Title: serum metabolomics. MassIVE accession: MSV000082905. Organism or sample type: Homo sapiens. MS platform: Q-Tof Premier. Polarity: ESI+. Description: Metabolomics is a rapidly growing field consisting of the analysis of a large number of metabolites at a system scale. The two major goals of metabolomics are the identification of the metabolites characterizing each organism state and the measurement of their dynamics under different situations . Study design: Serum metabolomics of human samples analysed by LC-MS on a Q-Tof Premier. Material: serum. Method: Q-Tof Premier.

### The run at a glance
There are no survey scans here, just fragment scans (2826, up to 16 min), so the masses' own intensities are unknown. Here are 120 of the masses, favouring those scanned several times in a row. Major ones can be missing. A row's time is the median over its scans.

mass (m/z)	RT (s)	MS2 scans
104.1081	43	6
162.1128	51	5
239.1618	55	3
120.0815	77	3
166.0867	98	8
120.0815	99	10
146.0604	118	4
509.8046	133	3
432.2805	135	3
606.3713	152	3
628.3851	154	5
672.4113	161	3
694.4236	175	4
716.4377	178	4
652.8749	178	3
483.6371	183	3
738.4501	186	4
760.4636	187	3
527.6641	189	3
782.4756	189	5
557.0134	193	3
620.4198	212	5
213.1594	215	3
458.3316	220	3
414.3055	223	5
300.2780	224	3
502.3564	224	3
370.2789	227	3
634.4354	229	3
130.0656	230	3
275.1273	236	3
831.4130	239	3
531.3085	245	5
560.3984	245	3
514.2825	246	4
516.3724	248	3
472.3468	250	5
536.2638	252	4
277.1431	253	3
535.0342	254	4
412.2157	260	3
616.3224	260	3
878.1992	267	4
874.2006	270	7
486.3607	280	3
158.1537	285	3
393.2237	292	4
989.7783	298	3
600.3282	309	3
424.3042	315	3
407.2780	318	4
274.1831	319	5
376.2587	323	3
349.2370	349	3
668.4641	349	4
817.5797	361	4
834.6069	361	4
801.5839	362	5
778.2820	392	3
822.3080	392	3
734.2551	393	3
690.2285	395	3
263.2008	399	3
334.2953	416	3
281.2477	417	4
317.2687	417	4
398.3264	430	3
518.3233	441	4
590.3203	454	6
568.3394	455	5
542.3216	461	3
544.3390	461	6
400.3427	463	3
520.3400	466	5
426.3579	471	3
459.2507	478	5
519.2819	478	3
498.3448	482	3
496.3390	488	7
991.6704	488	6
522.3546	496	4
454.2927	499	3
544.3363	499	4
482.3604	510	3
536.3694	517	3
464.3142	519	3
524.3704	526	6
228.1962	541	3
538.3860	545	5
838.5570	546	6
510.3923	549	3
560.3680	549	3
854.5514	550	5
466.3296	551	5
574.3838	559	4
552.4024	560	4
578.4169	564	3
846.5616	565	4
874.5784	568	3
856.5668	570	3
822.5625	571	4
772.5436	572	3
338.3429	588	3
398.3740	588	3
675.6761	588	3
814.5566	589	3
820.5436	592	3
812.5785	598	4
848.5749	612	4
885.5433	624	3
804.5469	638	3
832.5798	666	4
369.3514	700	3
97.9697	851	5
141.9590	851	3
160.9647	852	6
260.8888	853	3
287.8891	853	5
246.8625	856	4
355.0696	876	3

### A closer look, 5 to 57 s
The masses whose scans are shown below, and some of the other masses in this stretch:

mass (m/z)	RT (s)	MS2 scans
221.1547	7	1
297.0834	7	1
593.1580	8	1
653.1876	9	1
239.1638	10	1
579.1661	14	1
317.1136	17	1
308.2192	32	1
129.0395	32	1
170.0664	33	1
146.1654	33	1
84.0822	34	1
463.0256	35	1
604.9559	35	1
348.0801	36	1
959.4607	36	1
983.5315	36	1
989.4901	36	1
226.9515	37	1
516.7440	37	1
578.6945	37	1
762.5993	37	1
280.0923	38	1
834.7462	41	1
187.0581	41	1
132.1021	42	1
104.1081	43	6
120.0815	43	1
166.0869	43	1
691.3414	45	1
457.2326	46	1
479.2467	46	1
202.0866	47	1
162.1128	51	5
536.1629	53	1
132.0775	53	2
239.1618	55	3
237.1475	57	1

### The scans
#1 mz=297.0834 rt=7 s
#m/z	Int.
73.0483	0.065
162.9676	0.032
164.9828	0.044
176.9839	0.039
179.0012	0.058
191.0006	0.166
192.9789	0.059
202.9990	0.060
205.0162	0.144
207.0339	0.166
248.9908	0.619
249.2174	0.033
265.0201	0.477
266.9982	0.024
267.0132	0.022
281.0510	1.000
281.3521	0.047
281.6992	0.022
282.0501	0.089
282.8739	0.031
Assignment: Reads as siloxane background ion. Estimated probability 0.95.

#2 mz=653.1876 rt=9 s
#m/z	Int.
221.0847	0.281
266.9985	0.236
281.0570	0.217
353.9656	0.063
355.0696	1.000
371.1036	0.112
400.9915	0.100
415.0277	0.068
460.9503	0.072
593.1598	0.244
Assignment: Reads as siloxane background ion. Estimated probability 0.95.

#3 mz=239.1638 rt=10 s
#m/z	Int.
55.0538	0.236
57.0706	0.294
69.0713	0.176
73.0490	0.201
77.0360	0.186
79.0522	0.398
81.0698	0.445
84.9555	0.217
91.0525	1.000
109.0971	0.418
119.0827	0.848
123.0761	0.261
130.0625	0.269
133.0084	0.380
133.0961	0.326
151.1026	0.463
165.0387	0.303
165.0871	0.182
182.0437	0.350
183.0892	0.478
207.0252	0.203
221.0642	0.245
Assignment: Small ions: 69.0713 C5H9+, 57.0706 C4H9+, 55.0538 C4H7+.

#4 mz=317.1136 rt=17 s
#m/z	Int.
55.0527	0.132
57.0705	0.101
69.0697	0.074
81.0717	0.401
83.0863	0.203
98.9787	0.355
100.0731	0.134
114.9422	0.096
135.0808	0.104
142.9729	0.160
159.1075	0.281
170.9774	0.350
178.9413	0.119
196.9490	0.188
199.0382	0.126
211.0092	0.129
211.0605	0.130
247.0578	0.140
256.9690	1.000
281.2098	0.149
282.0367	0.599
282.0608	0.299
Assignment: Small ions: 83.0863 C6H11+, 69.0697 C5H9+, 57.0705 C4H9+.

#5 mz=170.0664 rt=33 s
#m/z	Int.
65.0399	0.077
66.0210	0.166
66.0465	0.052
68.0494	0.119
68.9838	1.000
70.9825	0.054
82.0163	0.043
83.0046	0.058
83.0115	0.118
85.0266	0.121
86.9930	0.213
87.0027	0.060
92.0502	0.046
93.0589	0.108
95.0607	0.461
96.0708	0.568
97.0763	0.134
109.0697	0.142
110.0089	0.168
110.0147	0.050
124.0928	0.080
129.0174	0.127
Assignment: Small ions: 65.0399 C5H5+.

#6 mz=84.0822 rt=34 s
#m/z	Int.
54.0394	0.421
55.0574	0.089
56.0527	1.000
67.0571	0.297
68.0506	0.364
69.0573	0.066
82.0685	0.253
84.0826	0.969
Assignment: Neutral losses: NH3 to 67.0571. Small ions: 68.0506 C4H6N+.

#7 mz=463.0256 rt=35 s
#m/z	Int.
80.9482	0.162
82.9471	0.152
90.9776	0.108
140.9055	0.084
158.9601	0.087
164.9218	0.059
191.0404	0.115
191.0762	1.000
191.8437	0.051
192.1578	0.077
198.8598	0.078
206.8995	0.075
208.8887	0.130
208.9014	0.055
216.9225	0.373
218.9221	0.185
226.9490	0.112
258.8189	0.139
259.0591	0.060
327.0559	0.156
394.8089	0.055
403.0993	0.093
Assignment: Reads as inorganic or metal-containing ion. Estimated probability 0.80.

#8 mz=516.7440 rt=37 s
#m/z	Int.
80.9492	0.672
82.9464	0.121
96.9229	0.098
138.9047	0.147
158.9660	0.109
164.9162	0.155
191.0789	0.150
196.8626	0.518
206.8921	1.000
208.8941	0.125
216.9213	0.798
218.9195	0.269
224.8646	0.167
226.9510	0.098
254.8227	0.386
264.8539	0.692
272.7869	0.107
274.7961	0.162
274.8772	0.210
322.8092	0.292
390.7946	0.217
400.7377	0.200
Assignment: Reads as inorganic or metal-containing ion. Estimated probability 0.80.

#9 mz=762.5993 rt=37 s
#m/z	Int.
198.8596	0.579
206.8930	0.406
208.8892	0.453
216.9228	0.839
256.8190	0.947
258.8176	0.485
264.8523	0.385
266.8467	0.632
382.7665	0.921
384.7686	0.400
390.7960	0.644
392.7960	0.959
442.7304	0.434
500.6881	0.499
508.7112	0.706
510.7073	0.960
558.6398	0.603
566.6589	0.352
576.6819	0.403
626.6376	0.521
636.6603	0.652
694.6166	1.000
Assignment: Ion formula probably C42H85NO8P+. Much of the strong signal is not assigned to this ion.

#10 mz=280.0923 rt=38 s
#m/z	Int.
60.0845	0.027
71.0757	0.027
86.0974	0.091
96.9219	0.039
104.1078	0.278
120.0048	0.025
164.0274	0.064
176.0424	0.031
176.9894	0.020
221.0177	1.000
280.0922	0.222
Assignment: C8H20NO6P, seen as [M+Na]+; assigned to Glycero-3-phosphocholine, C[N+](C)(C)CCOP(=O)([O-])OCC(O)CO. Estimated probability 0.96. Class: Glycerophospholipids.
Possible structures for C8H20NO6P [M+Na]+ (probability): Glycero-3-phosphocholine, C[N+](C)(C)CCOP(=O)([O-])OCC(O)CO 96%; none of these 4%
Annotated peaks: m/z 280.0922 C8H20NNaO6P+ precursor; m/z 221.0177 C5H11NaO6P+ (piece *CCOP(=O)([O-])OCC(O)CO); m/z 104.1078 C5H14NO+ choline; m/z 86.0974 C5H12N+

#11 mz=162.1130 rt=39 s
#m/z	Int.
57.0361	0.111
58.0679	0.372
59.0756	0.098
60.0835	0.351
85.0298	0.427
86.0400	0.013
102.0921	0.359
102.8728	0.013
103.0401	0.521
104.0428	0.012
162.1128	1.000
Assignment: Ion formula probably C7H16NO3+. A better scan would help confirm this. Estimated probability 0.88.
Annotated peaks: m/z 162.1128 C7H16NO3+ precursor; m/z 103.0401 C4H7O3+ (loss of C3H9N); m/z 102.0921 C5H12NO+ (loss of C2H4O2); m/z 85.0298 C4H5O2+

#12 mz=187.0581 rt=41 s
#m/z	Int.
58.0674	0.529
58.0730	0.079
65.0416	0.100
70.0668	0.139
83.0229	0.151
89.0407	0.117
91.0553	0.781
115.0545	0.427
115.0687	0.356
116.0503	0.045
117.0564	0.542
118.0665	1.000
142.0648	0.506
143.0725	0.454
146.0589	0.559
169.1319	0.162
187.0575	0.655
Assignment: Small ions: 115.0545 C9H7+.

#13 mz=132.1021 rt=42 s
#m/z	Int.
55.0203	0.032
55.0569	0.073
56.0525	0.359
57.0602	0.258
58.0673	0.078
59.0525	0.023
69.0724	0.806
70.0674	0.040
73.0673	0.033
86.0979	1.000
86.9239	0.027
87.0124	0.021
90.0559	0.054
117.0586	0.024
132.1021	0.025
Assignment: Neutral losses: CH2O2 to 86.0979. Small ions: 90.0559 C3H8NO2+, 86.0979 C5H12N+. Commonly read as 86.0979 (leucine or isoleucine immonium), though other structures fit.

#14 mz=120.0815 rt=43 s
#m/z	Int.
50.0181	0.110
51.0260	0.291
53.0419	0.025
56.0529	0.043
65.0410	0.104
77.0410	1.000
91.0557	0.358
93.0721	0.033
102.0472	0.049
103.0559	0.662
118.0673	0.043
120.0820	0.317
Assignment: Ion formula C8H10N+; adduct and structure open. May be an in-source fragment. Much of the strong signal is not assigned to this ion.

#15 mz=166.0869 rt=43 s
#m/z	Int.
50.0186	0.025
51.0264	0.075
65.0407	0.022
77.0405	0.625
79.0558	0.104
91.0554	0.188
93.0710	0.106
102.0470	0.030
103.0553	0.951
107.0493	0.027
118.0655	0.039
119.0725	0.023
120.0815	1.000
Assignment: Phenylalanine, C9H11NO2, [M+H]+, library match (level 2). SMILES O=C(O)C(N)Cc1ccccc1. Compound class: Carboxylic acids and derivatives.
Annotated peaks: m/z 120.0815 C8H10N+ phenylalanine immonium; m/z 118.0655 C8H8N+ (loss of CH4O2); m/z 107.0493 C7H7O+ (loss of C2H5NO); m/z 103.0553 C8H7+ (loss of CH5NO2); m/z 93.0710 C7H9+ (piece *Cc1ccccc1); m/z 91.0554 C7H7+ benzyl/tropylium; m/z 79.0558 C6H7+ (piece *c1ccccc1)

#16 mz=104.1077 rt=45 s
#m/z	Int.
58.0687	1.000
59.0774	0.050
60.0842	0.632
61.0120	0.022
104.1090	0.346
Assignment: Ion formula probably C5H14NO+. Another ion of the same compound would help confirm this. Much of the strong signal is not assigned to this ion.

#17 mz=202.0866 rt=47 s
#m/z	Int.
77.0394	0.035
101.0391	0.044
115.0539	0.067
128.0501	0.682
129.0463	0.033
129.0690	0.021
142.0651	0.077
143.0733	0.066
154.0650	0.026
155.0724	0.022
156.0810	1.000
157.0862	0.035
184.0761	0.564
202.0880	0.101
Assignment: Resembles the [M+H]+ spectrum of 2-hydroxy-1-phenyl-5,6,7,8-tetrahydropyrrolizin-3-one (O=C1C(=O)N2CCCC2C1c1ccccc1, m/z 216.1019); the precursor differs by -CH2. Likely C12H11NO2, observed as [M+H]+. Reads as one CH2 fewer (demethylated form or lower homolog). The link is tentative.
Annotated peaks: m/z 202.0880 C12H12NO2+ precursor; m/z 184.0761 C12H10NO+ (loss of H2O); m/z 156.0810 C11H10N+ (loss of CH2O2); m/z 154.0650 C11H8N+ (loss of CH4O2); m/z 142.0651 C10H8N+ (loss of C2H4O2); m/z 129.0690 C10H9+ (loss of C2H3NO2); m/z 128.0501 C9H6N+ (loss of C3H6O2); m/z 115.0539 C9H7+ (loss of C3H5NO2); m/z 101.0391 C8H5+; m/z 77.0394 C6H5+

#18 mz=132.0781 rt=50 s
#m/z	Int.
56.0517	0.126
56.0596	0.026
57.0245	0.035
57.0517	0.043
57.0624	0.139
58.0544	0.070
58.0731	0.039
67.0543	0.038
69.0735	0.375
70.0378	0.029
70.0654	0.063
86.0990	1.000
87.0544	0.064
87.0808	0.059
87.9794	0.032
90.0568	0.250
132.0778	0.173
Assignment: Small ions: 70.0654 C4H8N+.

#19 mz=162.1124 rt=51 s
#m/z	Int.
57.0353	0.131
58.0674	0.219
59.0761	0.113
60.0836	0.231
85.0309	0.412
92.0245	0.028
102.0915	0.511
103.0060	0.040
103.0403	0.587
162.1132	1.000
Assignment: Ion formula C7H16NO3+; adduct and structure open. A better scan would help confirm this.

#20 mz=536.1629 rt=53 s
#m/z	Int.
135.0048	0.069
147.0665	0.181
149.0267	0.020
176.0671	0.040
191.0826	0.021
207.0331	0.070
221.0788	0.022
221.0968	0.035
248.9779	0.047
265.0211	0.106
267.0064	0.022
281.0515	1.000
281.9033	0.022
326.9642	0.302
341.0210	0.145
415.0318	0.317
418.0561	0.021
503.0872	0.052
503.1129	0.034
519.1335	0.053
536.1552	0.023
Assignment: Reads as siloxane background ion. Estimated probability 0.95.

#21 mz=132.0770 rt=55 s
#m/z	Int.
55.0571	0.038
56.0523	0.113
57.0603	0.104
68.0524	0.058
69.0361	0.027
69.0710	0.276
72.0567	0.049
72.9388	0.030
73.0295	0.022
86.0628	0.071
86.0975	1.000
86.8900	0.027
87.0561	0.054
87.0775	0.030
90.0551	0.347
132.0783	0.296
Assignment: Ion formula C4H10N3O2+; adduct and structure open. Much of the strong signal is not assigned to this ion.

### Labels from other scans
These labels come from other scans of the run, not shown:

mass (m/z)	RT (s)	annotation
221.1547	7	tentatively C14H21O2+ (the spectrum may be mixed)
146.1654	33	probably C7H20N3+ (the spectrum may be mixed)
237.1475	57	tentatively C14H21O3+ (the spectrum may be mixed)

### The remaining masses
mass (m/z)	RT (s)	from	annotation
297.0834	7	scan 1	probably a siloxane background ion
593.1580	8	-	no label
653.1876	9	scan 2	probably a siloxane background ion
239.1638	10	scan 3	no label
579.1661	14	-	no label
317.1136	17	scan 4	no label
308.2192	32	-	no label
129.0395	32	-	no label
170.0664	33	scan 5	no label
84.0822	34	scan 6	no label
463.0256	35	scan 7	probably an inorganic or metal-containing ion
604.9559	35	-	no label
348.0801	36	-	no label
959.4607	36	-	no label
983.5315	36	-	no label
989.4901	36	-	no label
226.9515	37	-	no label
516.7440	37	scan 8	probably an inorganic or metal-containing ion
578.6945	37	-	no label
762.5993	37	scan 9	tentatively C42H85NO8P+ (the spectrum may be mixed)
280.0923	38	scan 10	Glycero-3-phosphocholine, C8H20NO6P [M+Na]+
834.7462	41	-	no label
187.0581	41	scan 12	no label
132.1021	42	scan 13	no label
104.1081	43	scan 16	tentatively C5H14NO+ (the spectrum may be mixed)
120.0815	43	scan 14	probably C8H10N+ (the spectrum may be mixed)
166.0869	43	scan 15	putatively Phenylalanine, C9H11NO2 [M+H]+
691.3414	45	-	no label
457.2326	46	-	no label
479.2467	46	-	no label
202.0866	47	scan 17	probably C12H11NO2 [M+H]+
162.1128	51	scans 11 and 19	tentatively C7H16NO3+
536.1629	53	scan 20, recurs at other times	probably a siloxane background ion (perhaps background, or a peak's tail)
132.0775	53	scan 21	probably C4H10N3O2+ (the spectrum may be mixed)
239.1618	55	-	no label